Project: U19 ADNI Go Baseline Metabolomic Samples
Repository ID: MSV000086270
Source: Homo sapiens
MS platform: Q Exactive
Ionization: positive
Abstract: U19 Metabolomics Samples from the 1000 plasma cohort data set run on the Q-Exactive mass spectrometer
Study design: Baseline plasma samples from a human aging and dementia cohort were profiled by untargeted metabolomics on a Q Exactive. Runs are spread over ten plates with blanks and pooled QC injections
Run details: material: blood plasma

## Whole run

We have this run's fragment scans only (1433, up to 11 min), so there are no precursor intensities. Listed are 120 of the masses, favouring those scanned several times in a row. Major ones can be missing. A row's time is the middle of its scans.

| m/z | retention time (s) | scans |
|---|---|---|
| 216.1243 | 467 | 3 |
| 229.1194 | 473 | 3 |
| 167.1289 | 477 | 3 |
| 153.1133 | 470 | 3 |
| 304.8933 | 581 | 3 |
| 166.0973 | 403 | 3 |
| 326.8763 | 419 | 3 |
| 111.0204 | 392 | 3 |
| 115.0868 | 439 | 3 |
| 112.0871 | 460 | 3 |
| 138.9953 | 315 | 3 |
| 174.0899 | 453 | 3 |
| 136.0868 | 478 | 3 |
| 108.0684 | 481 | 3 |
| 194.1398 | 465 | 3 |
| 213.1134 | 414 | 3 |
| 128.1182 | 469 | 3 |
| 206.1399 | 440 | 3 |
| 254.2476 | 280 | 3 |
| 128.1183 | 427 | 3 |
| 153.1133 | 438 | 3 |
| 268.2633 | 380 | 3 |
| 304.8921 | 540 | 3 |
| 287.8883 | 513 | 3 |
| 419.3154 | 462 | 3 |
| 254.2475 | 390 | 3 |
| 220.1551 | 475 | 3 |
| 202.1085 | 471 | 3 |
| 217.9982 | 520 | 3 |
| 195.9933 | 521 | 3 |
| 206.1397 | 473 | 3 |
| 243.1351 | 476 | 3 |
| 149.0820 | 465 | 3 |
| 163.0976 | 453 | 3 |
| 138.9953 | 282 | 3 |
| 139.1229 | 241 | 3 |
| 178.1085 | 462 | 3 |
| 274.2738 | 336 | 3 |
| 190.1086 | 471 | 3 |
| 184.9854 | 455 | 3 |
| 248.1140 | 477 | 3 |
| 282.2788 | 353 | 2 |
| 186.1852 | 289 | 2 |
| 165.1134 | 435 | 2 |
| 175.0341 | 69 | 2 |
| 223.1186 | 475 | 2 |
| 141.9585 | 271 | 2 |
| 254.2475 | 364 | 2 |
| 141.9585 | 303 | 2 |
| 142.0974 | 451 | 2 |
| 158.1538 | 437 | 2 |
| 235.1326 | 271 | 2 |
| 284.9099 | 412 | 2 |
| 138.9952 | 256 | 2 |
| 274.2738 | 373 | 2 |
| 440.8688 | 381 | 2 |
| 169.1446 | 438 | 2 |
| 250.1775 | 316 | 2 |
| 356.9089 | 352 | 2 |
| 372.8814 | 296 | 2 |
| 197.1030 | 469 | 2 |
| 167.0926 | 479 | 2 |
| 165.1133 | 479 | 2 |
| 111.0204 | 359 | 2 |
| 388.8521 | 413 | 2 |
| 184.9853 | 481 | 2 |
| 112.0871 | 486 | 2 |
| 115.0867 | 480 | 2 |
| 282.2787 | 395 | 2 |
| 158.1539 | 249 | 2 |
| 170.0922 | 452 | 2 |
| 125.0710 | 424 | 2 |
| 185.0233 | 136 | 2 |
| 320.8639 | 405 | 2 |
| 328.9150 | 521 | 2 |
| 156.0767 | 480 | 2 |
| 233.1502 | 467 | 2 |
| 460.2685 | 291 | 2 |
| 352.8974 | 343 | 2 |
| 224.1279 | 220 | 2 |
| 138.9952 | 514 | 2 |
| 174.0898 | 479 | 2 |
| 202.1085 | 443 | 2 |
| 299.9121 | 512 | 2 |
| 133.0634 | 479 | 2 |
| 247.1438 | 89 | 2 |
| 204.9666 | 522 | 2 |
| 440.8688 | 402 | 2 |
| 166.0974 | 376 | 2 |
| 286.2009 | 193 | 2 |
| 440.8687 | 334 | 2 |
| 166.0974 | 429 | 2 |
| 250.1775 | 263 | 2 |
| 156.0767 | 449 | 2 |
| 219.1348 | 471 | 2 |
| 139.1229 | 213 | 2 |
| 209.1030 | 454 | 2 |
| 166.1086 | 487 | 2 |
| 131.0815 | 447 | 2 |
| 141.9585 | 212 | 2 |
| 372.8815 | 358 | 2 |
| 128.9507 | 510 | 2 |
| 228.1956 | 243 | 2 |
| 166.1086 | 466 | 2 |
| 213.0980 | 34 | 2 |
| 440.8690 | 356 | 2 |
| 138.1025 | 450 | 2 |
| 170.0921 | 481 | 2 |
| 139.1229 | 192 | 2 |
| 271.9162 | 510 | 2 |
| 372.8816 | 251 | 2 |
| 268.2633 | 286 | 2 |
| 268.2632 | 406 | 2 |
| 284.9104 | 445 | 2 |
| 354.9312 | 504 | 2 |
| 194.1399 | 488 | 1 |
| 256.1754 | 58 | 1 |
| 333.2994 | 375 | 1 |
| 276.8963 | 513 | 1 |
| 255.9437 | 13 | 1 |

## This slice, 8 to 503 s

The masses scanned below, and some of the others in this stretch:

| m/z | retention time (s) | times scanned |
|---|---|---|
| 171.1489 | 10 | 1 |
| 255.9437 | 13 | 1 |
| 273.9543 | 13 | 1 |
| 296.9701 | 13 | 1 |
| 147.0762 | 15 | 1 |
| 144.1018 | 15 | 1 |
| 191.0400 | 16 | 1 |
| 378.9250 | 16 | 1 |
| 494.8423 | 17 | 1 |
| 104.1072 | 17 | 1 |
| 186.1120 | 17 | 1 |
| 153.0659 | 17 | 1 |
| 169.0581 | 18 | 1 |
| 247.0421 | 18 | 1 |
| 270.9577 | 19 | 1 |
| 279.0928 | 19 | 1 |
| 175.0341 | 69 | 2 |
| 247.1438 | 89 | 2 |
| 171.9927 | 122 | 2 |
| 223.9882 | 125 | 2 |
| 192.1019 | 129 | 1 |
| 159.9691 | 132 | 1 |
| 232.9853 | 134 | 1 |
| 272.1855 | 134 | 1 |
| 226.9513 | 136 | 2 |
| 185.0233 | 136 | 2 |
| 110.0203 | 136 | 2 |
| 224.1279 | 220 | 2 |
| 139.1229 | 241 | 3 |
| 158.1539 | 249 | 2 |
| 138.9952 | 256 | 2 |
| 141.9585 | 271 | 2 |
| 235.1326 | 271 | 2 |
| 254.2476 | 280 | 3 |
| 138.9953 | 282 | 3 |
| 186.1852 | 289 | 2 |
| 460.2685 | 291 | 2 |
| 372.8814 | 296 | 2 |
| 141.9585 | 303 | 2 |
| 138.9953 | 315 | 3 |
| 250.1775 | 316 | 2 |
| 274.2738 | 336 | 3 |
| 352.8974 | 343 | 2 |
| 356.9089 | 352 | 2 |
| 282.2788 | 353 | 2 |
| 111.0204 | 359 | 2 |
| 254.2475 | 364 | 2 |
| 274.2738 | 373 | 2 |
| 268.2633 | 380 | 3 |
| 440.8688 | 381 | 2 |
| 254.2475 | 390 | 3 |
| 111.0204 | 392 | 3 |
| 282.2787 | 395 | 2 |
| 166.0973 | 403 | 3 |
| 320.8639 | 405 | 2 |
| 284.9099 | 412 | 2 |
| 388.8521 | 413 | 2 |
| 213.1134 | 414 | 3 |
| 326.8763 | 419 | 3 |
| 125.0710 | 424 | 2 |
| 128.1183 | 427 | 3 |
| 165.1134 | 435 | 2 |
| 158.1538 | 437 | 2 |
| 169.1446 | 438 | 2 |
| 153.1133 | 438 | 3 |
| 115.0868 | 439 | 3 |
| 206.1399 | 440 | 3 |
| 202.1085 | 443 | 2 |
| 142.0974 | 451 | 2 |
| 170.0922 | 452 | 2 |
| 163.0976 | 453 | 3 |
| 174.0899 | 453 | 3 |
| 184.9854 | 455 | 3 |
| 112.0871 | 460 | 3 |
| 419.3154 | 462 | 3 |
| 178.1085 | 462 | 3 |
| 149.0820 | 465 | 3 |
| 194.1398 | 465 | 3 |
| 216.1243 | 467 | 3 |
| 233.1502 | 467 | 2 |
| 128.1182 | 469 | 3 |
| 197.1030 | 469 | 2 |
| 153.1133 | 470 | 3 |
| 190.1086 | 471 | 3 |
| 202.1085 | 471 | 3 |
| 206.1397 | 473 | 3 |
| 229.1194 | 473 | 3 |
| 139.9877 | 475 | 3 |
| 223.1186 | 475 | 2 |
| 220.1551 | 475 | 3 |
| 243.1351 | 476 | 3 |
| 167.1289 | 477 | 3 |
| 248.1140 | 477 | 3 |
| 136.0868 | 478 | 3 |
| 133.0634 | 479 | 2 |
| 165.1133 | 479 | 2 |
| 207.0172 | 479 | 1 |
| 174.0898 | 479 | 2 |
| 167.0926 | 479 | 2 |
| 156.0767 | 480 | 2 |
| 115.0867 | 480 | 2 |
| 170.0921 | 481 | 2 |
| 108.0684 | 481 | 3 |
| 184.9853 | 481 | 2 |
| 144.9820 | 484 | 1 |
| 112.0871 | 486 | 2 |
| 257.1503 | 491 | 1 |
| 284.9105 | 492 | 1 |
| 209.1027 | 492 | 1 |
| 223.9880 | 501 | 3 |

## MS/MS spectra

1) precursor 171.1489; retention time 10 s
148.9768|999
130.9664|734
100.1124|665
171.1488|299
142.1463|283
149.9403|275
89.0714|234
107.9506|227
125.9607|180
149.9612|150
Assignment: Likely formula C9H18N2O ([M+H]+, ion C9H19N2O+). Some main peaks are unassigned, so the spectrum may be mixed.

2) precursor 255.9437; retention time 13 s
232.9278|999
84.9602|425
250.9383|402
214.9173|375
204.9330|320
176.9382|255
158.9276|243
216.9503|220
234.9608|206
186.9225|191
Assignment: Reads as inorganic or metal-containing ion. Estimated probability 0.80.

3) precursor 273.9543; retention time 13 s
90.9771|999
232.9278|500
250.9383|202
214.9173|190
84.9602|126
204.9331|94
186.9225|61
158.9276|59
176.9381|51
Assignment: Reads as inorganic or metal-containing ion. Estimated probability 0.80.

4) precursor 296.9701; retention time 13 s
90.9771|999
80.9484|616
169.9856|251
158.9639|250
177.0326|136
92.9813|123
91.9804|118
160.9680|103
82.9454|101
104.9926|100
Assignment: Reads as inorganic or metal-containing ion. This scan alone may not settle the call. Estimated probability 0.78.

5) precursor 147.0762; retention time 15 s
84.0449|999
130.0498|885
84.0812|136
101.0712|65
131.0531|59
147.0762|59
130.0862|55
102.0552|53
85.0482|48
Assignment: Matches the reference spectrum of Glutamine. Formula C5H10N2O3, ion [M+H]+, structure NC(=O)CCC(N)C(=O)O. (Organic acids and derivatives / Carboxylic acids and derivatives).
Peak assignments: 84.0449 C4H6NO+ | 101.0712 C4H9N2O+ | 102.0552 C4H8NO2+ | 130.0498 C5H8NO3+ | 147.0762 precursor

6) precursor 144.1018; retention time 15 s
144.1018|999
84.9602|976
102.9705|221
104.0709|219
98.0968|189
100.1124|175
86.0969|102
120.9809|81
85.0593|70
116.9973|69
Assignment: Composition C7H14NO2+; not identified further.

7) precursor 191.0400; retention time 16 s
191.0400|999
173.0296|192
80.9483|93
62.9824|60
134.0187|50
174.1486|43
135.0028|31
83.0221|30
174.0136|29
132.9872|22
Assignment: Comes out with scan 5, and the two masses fit one molecule, C5H10N2O3, as [M+H]+ there and [M+2Na-H]+ here. From this scan alone: Mass differences fit NH3 to 174.0136, H2O to 173.0296.

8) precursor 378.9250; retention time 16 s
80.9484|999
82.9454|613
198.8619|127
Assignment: Reads as inorganic or metal-containing ion. Estimated probability 0.80.

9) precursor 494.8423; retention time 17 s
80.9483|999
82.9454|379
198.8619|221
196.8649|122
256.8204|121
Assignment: Reads as inorganic or metal-containing ion. Estimated probability 0.80.

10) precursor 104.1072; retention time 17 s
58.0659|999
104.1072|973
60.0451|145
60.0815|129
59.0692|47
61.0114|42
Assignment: Likely Choline, C[N+](C)(C)CCO (C5H14NO, [M]+). Estimated probability 0.90. Class: Organonitrogen compounds.
Peak assignments: 58.0659 C3H8N+ dimethyliminium | 60.0451 C2H6NO+ | 60.0815 C3H10N+ protonated trimethylamine | 104.1072 precursor
Candidates for C5H14NO [M]+, with the chance of each: Choline, C[N+](C)(C)CCO, p=90% | other, p=10%

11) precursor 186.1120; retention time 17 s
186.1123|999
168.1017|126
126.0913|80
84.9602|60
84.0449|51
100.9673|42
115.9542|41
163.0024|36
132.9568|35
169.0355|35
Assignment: Composition C9H16NO3+; not identified further. This scan alone may not settle the call.

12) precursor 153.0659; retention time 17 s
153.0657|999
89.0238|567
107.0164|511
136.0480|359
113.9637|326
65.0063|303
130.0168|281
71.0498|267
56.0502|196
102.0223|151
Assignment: Tentative composition C7H9N2O2+. Some main peaks are unassigned, so the spectrum may be mixed.

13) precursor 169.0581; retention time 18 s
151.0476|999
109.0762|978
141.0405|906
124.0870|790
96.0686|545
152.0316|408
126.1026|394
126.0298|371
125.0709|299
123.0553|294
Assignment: Appears at about the same time as scan 5, and the two masses fit one molecule, C5H10N2O3, as [M+H]+ there and [M+Na]+ here. Likely Glutamine, NC(=O)CCC(N)C(=O)O (C5H10N2O3, [M+Na]+).

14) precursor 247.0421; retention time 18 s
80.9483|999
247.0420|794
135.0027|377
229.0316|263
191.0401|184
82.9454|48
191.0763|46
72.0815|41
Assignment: Tentative composition C7H12NaO8+. The call may need more than this one scan. Some main peaks are unassigned, so the spectrum may be mixed.

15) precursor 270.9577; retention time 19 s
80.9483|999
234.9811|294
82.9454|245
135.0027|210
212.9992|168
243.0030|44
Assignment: Reads as inorganic or metal-containing ion. This scan alone may not settle the call. Estimated probability 0.78.

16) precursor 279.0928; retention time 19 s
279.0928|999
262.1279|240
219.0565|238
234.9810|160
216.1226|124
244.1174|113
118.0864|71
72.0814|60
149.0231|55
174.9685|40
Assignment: Unassigned.

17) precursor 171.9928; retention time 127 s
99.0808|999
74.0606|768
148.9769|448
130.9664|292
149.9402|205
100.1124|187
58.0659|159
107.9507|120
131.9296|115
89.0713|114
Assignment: Reads as inorganic or metal-containing ion. This scan alone may not settle the call. Estimated probability 0.78.

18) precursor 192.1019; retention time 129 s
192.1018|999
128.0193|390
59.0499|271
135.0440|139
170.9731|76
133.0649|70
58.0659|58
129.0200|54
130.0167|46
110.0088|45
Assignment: Tentative composition C11H14NO2+. This scan alone may not settle the call.

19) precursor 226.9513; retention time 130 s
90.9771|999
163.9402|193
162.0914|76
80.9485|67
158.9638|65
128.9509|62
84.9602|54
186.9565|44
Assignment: Reads as salt cluster ion. Estimated probability 0.80.

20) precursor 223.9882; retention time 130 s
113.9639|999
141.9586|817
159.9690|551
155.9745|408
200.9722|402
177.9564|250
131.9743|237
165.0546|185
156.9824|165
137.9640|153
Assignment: Reads as inorganic or metal-containing ion. Estimated probability 0.80.

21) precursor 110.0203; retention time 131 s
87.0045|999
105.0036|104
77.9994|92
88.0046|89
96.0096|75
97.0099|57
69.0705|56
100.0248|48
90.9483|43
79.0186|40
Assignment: Reads as inorganic or metal-containing ion. This scan alone may not settle the call. Estimated probability 0.89.

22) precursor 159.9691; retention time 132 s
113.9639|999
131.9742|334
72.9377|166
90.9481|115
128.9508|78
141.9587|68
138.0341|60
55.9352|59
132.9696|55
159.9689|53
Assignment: Reads as inorganic or metal-containing ion. Estimated probability 0.80.

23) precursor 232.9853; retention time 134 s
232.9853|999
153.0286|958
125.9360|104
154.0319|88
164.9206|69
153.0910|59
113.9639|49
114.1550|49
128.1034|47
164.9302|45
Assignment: Mass differences fit SO3 to 153.0286.

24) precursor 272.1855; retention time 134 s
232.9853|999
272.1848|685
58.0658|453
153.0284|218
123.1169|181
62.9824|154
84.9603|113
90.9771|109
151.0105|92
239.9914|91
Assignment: Composition C14H26NO4+; not identified further. This scan alone may not settle the call. Some main peaks are unassigned, so the spectrum may be mixed.

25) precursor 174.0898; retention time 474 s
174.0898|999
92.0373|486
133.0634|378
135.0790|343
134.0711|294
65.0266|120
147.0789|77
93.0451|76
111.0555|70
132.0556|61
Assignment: Mass differences fit HCN to 147.0789. Low-mass fragments fit 134.0711 C7H8N3+, 132.0556 C7H6N3+.

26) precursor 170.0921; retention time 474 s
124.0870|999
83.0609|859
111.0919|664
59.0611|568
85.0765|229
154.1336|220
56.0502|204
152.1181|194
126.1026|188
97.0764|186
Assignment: Likely formula C7H11N3O2 ([M+H]+, ion C7H12N3O2+). Estimated probability 0.79.
Peak assignments: 56.0502 C3H6N+ | 59.0611 C2H7N2+ | 83.0609 C4H7N2+ | 85.0765 C4H9N2+ | 97.0764 C5H9N2+ | 111.0919 C6H11N2+ | 124.0870 C6H10N3+ | 126.1026 C6H12N3+
Candidates, with the chance of each: 1-Methyl-L-histidine, Cn1cnc(CC(N)C(=O)O)c1 as [M+H]+, p=6% | 3-methylhistidine, C[n+]1c[nH]cc1CC(N)C(=O)O as [M+H]+, p=6% | 2-(1H-imidazol-5-ylmethylamino)propanoic acid, CC(NCc1cnc[nH]1)C(=O)O as [M+H]+, p=4% | other, p=84%

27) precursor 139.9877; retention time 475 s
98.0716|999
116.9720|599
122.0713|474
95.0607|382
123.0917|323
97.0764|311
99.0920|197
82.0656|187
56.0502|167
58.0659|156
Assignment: No confident match or formula.

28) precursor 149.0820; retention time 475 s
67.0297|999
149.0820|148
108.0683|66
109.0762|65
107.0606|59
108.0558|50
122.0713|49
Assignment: Likely formula C7H8N4 ([M+H]+, ion C7H9N4+). Estimated probability 0.80.
Peak assignments: 67.0297 C3H3N2+ | 107.0606 C6H7N2+ | 108.0558 C5H6N3+ | 109.0762 C6H9N2+ | 122.0713 C6H8N3+ | 149.0820 precursor
Candidates for C7H8N4 [M+H]+, with the chance of each: (2,6-dimethylpyrimidin-4-yl)cyanamide, Cc1cc(NC#N)nc(C)n1, p=23% | (4,6-Dimethylpyrimidin-2-yl)cyanamide, Cc1cc(C)nc(NC#N)n1, p=14% | 5,7-dimethyl-[1,2,4]triazolo[1,5-a]pyrimidine, Cc1cc(C)n2ncnc2n1, p=10% | other, p=53%

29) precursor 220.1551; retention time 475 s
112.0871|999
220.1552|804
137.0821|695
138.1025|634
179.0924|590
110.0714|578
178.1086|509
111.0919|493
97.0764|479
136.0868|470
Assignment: Tentative composition C11H18N5+. Estimated probability 0.52.
Peak assignments: 97.0764 C5H9N2+ | 110.0714 C5H8N3+ | 111.0919 C6H11N2+ | 112.0871 C5H10N3+ | 136.0868 C7H10N3+ | 137.0821 C6H9N4+ | 138.1025 C7H12N3+ | 178.1086 C8H12N5+ | 220.1552 precursor

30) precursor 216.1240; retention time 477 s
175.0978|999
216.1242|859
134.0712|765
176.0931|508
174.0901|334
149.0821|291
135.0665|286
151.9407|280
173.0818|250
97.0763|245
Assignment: Composition C11H14N5+; not identified further. This scan alone may not settle the call. Estimated probability 0.94.
Peak assignments: 97.0763 C5H9N2+ | 134.0712 C7H8N3+ | 135.0665 C6H7N4+ | 149.0821 C7H9N4+ | 173.0818 C9H9N4+ | 174.0901 C9H10N4+• | 175.0978 C9H11N4+ | 176.0931 C8H10N5+ | 216.1242 precursor

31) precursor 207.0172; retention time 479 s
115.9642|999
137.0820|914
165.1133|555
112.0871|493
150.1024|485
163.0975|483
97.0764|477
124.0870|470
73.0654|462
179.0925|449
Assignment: Unknown.

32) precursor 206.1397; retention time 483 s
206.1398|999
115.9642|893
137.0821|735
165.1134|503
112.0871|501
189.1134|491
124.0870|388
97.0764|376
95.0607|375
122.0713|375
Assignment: Tentative composition C10H16N5+. Estimated probability 0.68.
Peak assignments: 95.0607 C5H7N2+ | 97.0764 C5H9N2+ | 112.0871 C5H10N3+ | 122.0713 C6H8N3+ | 124.0870 C6H10N3+ | 137.0821 C6H9N4+ | 165.1134 C8H13N4+ | 189.1134 C10H13N4+ | 206.1398 precursor

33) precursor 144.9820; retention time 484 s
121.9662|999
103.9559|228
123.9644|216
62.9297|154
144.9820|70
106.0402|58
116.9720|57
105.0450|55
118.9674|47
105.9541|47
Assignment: Reads as inorganic or metal-containing ion. Estimated probability 0.80.

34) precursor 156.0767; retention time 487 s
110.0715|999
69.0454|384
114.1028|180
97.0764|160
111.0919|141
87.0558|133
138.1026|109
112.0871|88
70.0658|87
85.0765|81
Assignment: [M+H]+ of C6H9N3O2; best candidate, uncertain: histidine, NC(Cc1c[nH]cn1)C(=O)O. Estimated probability 0.63.
Peak assignments: 69.0454 C3H5N2+ | 70.0658 C4H8N+ | 85.0765 C4H9N2+ | 87.0558 C3H7N2O+ | 97.0764 C5H9N2+ | 110.0715 C5H8N3+ | 112.0871 C5H10N3+
Candidates for C6H9N3O2 [M+H]+, with the chance of each: histidine, NC(Cc1c[nH]cn1)C(=O)O, p=63% | other, p=37%

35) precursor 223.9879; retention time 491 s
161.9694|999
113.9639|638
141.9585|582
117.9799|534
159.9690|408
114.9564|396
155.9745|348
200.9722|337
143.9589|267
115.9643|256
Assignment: Reads as inorganic or metal-containing ion. Estimated probability 0.80.

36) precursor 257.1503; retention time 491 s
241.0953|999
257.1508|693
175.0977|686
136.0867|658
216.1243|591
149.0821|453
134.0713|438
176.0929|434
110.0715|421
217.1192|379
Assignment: Tentative composition C13H17N6+. Another ion of the same compound would help confirm this. Estimated probability 0.89.
Peak assignments: 110.0715 C5H8N3+ | 134.0713 C7H8N3+ | 136.0867 C7H10N3+ | 149.0821 C7H9N4+ | 175.0977 C9H11N4+ | 176.0929 C8H10N5+ | 216.1243 C11H14N5+ | 217.1192 C10H13N6+ | 257.1508 precursor

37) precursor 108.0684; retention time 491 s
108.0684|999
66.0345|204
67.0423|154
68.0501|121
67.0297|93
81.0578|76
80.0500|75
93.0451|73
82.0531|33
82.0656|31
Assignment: Mass differences fit HCN to 81.0578. Low-mass fragments fit 93.0451 C5H5N2+.

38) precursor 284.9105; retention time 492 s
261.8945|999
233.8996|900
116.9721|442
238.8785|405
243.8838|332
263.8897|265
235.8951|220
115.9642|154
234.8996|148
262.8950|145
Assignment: Reads as inorganic or metal-containing ion. Estimated probability 0.80.

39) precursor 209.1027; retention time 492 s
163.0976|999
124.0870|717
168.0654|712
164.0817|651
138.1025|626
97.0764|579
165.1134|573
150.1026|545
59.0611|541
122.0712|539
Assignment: Tentative composition C9H13N4O2+. This scan alone may not settle the call. Estimated probability 0.81.
Peak assignments: 59.0611 C2H7N2+ | 97.0764 C5H9N2+ | 122.0712 C6H8N3+ | 124.0870 C6H10N3+ | 138.1025 C7H12N3+ | 150.1026 C8H12N3+ | 163.0976 C8H11N4+ | 164.0817 C8H10N3O+ | 165.1134 C8H13N4+

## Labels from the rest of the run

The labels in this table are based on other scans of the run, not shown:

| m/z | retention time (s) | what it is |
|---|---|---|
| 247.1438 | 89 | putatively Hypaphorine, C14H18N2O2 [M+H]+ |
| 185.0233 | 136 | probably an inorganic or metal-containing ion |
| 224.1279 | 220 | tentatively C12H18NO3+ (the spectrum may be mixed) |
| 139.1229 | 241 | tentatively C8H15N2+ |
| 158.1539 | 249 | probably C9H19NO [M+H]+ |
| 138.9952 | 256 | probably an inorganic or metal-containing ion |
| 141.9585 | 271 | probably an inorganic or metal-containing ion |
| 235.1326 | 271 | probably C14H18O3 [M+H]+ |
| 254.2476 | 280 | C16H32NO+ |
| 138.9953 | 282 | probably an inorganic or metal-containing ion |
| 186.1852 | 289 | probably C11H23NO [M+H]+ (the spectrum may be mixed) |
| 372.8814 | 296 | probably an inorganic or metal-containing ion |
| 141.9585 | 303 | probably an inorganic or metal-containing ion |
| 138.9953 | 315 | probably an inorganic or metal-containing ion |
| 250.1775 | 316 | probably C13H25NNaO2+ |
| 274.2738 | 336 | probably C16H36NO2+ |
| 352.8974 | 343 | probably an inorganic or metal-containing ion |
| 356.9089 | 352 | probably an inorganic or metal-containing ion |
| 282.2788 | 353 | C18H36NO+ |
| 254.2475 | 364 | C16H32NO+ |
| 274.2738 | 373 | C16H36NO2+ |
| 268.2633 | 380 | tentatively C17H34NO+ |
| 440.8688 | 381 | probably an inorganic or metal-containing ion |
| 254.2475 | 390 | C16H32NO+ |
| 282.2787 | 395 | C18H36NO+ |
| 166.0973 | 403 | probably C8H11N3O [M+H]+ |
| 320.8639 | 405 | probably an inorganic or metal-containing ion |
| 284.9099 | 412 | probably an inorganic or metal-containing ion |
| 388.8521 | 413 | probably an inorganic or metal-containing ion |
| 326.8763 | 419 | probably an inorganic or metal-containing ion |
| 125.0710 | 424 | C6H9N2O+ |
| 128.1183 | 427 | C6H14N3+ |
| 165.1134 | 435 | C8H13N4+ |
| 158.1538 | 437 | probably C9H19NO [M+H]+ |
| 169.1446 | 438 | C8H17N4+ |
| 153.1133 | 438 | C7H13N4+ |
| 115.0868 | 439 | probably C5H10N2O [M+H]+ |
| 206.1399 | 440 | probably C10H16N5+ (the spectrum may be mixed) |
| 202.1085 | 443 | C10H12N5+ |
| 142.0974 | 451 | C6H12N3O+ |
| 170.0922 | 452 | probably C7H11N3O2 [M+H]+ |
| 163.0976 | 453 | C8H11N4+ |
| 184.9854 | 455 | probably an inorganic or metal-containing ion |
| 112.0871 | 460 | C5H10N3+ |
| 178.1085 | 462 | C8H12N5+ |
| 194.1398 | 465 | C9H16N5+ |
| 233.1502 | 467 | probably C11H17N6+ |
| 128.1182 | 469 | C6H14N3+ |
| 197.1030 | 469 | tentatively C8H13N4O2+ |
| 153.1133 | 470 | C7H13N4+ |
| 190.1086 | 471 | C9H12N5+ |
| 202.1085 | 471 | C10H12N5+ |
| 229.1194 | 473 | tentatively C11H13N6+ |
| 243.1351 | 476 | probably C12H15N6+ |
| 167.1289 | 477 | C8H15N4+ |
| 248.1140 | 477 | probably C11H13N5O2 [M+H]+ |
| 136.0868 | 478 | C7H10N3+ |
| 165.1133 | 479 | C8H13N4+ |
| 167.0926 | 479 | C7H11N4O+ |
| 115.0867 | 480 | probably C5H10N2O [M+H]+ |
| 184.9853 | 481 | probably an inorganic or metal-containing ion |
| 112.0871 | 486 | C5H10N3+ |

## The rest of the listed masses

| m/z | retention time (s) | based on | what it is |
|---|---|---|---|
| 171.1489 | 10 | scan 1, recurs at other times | probably C9H18N2O [M+H]+ (the spectrum may be mixed) (perhaps background, or a peak's tail) |
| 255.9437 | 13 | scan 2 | probably an inorganic or metal-containing ion |
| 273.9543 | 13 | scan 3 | probably an inorganic or metal-containing ion |
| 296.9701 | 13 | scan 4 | probably an inorganic or metal-containing ion |
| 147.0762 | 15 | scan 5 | putatively Glutamine, C5H10N2O3 [M+H]+ |
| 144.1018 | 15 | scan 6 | probably C7H14NO2+ |
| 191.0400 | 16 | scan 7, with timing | probably [M+2Na-H]+ of the molecule that gives 147.0762 (putatively Glutamine) |
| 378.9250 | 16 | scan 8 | probably an inorganic or metal-containing ion |
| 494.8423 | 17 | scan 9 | probably an inorganic or metal-containing ion |
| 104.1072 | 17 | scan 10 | likely Choline, C5H14NO [M]+ |
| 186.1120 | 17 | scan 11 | probably C9H16NO3+ |
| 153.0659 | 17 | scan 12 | tentatively C7H9N2O2+ (the spectrum may be mixed) |
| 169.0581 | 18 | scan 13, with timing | probably [M+Na]+ of the molecule that gives 147.0762 (putatively Glutamine) |
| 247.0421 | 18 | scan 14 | tentatively C7H12NaO8+ (the spectrum may be mixed) |
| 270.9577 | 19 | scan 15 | probably an inorganic or metal-containing ion |
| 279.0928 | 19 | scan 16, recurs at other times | unlabelled (perhaps background, or a peak's tail) |
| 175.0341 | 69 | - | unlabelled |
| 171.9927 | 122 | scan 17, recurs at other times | probably an inorganic or metal-containing ion (perhaps background, or a peak's tail) |
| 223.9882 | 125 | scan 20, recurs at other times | probably an inorganic or metal-containing ion (perhaps background, or a peak's tail) |
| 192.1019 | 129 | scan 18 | tentatively C11H14NO2+ |
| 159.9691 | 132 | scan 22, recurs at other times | probably an inorganic or metal-containing ion (perhaps background, or a peak's tail) |
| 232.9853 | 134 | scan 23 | unlabelled |
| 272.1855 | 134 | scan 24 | probably C14H26NO4+ (the spectrum may be mixed) |
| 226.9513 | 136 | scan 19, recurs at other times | probably a salt cluster ion (perhaps background, or a peak's tail) |
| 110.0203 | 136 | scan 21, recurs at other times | probably an inorganic or metal-containing ion (perhaps background, or a peak's tail) |
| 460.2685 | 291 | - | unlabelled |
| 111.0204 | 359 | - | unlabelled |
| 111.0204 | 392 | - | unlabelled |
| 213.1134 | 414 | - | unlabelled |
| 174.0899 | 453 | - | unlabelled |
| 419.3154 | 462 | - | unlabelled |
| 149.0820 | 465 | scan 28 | probably C7H8N4 [M+H]+ |
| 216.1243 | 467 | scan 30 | probably C11H14N5+ |
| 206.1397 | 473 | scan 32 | tentatively C10H16N5+ |
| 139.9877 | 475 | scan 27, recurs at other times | unlabelled (perhaps background, or a peak's tail) |
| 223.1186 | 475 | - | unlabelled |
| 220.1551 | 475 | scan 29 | tentatively C11H18N5+ |
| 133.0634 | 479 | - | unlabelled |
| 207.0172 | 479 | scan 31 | unlabelled |
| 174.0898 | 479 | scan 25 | unlabelled |
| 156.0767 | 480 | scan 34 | tentatively histidine, C6H9N3O2 [M+H]+ |
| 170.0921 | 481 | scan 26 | probably C7H11N3O2 [M+H]+ |
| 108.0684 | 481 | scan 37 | unlabelled |
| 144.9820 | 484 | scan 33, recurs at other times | probably an inorganic or metal-containing ion (perhaps background, or a peak's tail) |
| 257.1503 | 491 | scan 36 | tentatively C13H17N6+ |
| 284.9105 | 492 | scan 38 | probably an inorganic or metal-containing ion |
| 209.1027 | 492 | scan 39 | tentatively C9H13N4O2+ |
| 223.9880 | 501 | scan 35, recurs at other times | probably an inorganic or metal-containing ion (perhaps background, or a peak's tail) |

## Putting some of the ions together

- At 15 s, 3 masses probably come from one molecule, putatively Glutamine (C5H10N2O3): 147.0762 [M+H]+, 169.0581 [M+Na]+ and 191.0400 [M+2Na-H]+.